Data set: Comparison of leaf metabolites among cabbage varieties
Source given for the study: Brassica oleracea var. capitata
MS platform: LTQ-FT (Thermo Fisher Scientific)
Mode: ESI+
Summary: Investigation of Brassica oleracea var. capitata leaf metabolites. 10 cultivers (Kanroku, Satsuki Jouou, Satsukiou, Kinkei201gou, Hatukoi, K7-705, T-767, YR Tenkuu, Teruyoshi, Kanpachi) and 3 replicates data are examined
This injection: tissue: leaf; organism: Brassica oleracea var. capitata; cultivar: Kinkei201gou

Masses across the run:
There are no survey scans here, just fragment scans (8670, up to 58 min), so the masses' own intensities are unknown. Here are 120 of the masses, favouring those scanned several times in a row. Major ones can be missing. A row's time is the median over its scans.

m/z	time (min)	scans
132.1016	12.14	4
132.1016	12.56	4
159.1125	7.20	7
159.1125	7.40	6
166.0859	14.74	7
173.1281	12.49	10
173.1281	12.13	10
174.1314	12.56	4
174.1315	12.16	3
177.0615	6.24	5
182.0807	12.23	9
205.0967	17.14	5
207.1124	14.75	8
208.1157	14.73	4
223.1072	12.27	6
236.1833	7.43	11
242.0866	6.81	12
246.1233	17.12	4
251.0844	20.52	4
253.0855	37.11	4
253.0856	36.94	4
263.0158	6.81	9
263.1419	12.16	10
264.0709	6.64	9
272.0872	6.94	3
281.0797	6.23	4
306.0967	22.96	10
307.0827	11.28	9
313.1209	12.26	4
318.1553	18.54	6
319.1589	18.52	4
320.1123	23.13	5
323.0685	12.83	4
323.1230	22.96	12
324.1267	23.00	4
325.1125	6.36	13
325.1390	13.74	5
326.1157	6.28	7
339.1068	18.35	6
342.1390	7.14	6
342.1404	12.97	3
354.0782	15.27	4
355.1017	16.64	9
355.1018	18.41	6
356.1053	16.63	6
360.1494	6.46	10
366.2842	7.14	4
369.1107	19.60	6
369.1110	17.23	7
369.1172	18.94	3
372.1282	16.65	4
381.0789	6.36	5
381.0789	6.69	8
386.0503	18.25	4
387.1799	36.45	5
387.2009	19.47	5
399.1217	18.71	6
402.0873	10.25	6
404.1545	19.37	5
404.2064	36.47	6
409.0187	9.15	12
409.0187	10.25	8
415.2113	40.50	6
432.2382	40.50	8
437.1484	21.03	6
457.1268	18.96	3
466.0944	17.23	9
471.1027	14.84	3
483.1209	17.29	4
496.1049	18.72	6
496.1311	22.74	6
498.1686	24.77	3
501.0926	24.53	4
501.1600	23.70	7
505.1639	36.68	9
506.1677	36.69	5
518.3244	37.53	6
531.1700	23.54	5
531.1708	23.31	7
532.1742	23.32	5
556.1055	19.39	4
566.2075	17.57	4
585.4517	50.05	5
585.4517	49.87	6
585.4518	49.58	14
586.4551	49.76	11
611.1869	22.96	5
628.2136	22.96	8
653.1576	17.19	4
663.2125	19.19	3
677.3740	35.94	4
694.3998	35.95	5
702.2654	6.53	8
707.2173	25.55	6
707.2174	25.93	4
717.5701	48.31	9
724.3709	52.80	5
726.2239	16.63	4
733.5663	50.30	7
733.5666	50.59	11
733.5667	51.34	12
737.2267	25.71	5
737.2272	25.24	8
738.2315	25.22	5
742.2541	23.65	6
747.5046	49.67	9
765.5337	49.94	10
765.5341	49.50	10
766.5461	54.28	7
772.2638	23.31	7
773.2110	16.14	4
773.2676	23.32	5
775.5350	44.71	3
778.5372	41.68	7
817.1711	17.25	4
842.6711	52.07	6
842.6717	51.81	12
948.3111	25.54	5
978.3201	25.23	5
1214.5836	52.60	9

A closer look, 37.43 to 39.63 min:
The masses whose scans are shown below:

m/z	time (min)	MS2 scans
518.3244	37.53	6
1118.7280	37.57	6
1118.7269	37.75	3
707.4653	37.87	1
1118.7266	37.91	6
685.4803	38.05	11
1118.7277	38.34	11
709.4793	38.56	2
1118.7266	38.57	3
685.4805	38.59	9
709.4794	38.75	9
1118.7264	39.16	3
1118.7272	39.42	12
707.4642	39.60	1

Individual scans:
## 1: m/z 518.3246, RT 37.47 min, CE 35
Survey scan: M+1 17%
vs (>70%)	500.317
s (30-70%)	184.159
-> Ion formula probably C26H49NO7P+. This scan alone may not settle the call. Estimated probability 0.69.
Peaks:
- 500.317 C26H47NO6P+

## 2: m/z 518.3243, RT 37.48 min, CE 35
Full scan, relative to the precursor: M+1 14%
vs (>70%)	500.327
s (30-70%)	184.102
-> Ion formula probably C26H49NO7P+. This scan alone may not settle the call. Some main peaks are unassigned, so the spectrum may be mixed.

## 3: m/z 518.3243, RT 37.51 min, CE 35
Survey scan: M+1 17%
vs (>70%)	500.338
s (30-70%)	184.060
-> Ion formula probably C26H49NO7P+. This scan alone may not settle the call. Some main peaks are unassigned, so the spectrum may be mixed.

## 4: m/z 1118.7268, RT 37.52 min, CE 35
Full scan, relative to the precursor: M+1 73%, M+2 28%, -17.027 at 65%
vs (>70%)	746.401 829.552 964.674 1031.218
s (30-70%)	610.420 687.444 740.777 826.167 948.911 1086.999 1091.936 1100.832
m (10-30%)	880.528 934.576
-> Ion formula probably C60H96N9O11+. Another ion of the same compound would help confirm this. Some main peaks are unassigned, so the spectrum may be mixed.

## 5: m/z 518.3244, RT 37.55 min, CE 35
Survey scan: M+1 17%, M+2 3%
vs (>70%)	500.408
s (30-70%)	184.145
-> Ion formula probably C26H49NO7P+. This scan alone may not settle the call. Some main peaks are unassigned, so the spectrum may be mixed.

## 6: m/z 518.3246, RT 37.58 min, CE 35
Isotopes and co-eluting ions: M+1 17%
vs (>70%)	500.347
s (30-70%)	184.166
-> Ion formula probably C26H49NO7P+. This scan alone may not settle the call. Some main peaks are unassigned, so the spectrum may be mixed.

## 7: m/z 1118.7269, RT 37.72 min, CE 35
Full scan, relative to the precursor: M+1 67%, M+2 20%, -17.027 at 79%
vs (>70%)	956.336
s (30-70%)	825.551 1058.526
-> Ion formula probably C60H96N9O11+. Another ion of the same compound would help confirm this. Some main peaks are unassigned, so the spectrum may be mixed.

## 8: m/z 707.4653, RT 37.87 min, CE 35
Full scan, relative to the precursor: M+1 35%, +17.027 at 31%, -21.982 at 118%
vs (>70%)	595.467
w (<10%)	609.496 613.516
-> C40H68O8P+; most likely C40H67O8P as [M+H]+. No structure assigned. Estimated probability 0.74.
Candidates for C40H67O8P [M+H]+, with the chance of each:
- CCC=CCC=CCC=CCC=CCC=CCCCCCC(=O)OC(COC(=O)CCCCCCCC=CCCCC)COP(=O)(O)OC, p=14%
- CCC=CCC=CCC=CCC=CCCCCC(=O)OC(COC(=O)CCCCCCCC=CCC=CCCCCC)COP(=O)(O)OC, p=10%
- CCC=CCC=CCC=CCCCCCCCCCC(=O)OC(COC(=O)CCCCCC=CCC=CCC=CCC)COP(=O)(O)OC, p=9%
- CCC=CCC=CCC=CCCCCCCCC(=O)OCC(COP(=O)(O)OC)OC(=O)CCCCCCCC=CCC=CCC=CCC, p=9%
- CCC=CCC=CCC=CCC=CCCCCCCC(=O)OC(COC(=O)CCCCCCCC=CCC=CCCC)COP(=O)(O)OC, p=8%
- something else, p=50%

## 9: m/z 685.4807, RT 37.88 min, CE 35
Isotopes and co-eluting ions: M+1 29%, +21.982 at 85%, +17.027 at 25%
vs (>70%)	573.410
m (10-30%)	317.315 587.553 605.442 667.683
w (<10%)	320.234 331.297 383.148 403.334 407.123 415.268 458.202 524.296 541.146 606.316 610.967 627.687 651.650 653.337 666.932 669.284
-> A weak lead: PA 35:3, C38H69O8P, [M+H]+. This scan alone may not settle the call. Estimated probability 0.69.
Peaks:
- 403.334 C23H48O3P+

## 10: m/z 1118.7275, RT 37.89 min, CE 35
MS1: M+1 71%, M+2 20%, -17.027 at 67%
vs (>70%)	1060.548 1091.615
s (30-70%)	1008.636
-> Ion formula probably C60H96N9O11+. Another ion of the same compound would help confirm this. Some main peaks are unassigned, so the spectrum may be mixed.

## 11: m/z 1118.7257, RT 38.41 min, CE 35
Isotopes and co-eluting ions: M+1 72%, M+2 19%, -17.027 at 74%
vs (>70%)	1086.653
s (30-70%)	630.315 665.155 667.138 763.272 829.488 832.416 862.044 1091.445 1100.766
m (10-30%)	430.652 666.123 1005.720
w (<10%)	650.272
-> Ion formula probably C60H96N9O11+. Another ion of the same compound would help confirm this. Some main peaks are unassigned, so the spectrum may be mixed.

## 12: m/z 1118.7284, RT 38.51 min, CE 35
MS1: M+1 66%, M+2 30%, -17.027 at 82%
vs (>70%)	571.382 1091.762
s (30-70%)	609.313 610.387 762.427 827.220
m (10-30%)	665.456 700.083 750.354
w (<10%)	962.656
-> Ion formula probably C60H96N9O11+. Another ion of the same compound would help confirm this. Some main peaks are unassigned, so the spectrum may be mixed.

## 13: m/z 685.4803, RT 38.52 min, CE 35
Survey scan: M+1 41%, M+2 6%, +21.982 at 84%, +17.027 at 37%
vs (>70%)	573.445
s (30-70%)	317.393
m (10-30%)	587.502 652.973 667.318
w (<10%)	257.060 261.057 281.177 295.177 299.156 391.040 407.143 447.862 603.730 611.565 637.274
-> A weak lead: PA 35:3, C38H69O8P, [M+H]+. Estimated probability 0.57.
Peaks:
- 573.445 C36H62O3P+
- 587.502 C38H67O4+

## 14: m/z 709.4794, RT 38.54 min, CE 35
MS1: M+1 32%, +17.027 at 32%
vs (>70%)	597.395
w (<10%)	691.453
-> Ion formula probably C40H70O8P+. This scan alone may not settle the call. Estimated probability 0.73.
Candidates for C40H69O8P [M+H]+, with the chance of each:
- CCC=CCC=CCC=CCCCCCCCCCC(=O)OC(COC(=O)CCCCCCCC=CCC=CCCC)COP(=O)(O)OC, p=11%
- CCC=CCC=CCC=CCC=CCCCCCCCCC(=O)OC(COC(=O)CCCCCCCC=CCCCC)COP(=O)(O)OC, p=7%
- CCC=CCC=CCC=CCCCCCCCC(=O)OC(COC(=O)CCCCCCCC=CCC=CCCCCC)COP(=O)(O)OC, p=7%
- CCC=CCC=CCC=CCC=CCCCCCCC(=O)OC(COC(=O)CCCCCCCC=CCCCCCC)COP(=O)(O)OC, p=6%
- CCC=CCC=CCC=CCCCCCC(=O)OC(COC(=O)CCCCCCCCCC=CCC=CCCCCC)COP(=O)(O)OC, p=5%
- something else, p=64%
Peaks:
- 597.395 C33H58O7P+

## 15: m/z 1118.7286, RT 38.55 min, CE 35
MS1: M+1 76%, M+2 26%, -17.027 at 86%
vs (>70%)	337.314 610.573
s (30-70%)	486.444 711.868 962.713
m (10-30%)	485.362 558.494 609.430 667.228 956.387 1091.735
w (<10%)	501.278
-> Ion formula probably C60H96N9O11+. Another ion of the same compound would help confirm this. Some main peaks are unassigned, so the spectrum may be mixed.

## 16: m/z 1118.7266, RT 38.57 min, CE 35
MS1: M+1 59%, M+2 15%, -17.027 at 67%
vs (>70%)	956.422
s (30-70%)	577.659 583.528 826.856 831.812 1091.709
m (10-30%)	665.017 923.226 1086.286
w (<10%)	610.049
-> Ion formula probably C60H96N9O11+. Another ion of the same compound would help confirm this. Some main peaks are unassigned, so the spectrum may be mixed.

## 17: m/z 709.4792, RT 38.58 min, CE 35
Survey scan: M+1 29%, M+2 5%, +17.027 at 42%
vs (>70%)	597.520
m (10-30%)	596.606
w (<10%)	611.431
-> Ion formula probably C40H70O8P+. This scan alone may not settle the call. Some main peaks are unassigned, so the spectrum may be mixed.

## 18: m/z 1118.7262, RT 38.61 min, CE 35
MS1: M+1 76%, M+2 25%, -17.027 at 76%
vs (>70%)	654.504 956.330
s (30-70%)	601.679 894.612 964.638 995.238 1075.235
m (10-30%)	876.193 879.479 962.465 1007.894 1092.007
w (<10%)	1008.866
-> Ion formula probably C60H96N9O11+. Another ion of the same compound would help confirm this. Some main peaks are unassigned, so the spectrum may be mixed.

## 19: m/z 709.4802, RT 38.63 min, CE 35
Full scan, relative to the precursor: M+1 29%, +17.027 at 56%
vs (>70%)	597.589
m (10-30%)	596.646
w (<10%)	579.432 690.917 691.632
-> Ion formula probably C40H70O8P+. This scan alone may not settle the call. Some main peaks are unassigned, so the spectrum may be mixed.

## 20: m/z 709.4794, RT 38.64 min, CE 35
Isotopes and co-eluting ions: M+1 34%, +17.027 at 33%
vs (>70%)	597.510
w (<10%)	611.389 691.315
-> Ion formula probably C40H70O8P+. This scan alone may not settle the call.

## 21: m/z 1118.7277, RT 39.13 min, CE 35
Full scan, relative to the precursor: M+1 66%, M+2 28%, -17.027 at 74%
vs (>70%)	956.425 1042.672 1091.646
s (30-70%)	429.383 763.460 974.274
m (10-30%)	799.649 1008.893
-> Ion formula probably C60H96N9O11+. Another ion of the same compound would help confirm this. Some main peaks are unassigned, so the spectrum may be mixed.

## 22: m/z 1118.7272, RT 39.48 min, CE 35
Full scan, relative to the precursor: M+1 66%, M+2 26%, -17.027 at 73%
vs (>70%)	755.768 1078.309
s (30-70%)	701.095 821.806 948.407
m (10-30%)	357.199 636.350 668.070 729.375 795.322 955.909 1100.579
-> Ion formula probably C60H96N9O11+. Another ion of the same compound would help confirm this. Some main peaks are unassigned, so the spectrum may be mixed.

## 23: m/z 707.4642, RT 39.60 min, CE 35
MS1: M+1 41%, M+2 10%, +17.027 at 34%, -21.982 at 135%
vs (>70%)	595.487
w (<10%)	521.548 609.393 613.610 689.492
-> A weak lead: PA 35:3, C38H69O8P, [M+Na]+. Another ion of the same compound would help confirm this. Estimated probability 0.65.

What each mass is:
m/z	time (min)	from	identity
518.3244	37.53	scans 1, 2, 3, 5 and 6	tentatively C26H49NO7P+
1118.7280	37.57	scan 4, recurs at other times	tentatively C60H96N9O11+ (the spectrum may be mixed) (perhaps background, or a peak's tail)
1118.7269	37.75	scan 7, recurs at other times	tentatively C60H96N9O11+ (the spectrum may be mixed) (perhaps background, or a peak's tail)
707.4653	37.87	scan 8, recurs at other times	probably C40H67O8P [M+H]+ (perhaps background, or a peak's tail)
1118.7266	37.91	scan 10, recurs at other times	tentatively C60H96N9O11+ (the spectrum may be mixed) (perhaps background, or a peak's tail)
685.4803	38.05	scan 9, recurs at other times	tentatively PA 35:3, C38H69O8P [M+H]+ (perhaps background, or a peak's tail)
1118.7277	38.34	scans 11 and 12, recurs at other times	tentatively C60H96N9O11+ (the spectrum may be mixed) (perhaps background, or a peak's tail)
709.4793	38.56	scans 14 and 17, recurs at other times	tentatively C40H70O8P+ (perhaps background, or a peak's tail)
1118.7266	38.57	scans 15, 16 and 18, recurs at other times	tentatively C60H96N9O11+ (the spectrum may be mixed) (perhaps background, or a peak's tail)
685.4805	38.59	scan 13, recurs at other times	tentatively PA 35:3, C38H69O8P [M+H]+ (perhaps background, or a peak's tail)
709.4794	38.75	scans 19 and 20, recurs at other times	tentatively C40H70O8P+ (the spectrum may be mixed) (perhaps background, or a peak's tail)
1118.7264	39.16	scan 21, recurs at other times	tentatively C60H96N9O11+ (the spectrum may be mixed) (perhaps background, or a peak's tail)
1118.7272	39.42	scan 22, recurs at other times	tentatively C60H96N9O11+ (the spectrum may be mixed) (perhaps background, or a peak's tail)
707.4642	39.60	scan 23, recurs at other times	tentatively PA 35:3, C38H69O8P [M+Na]+ (perhaps background, or a peak's tail)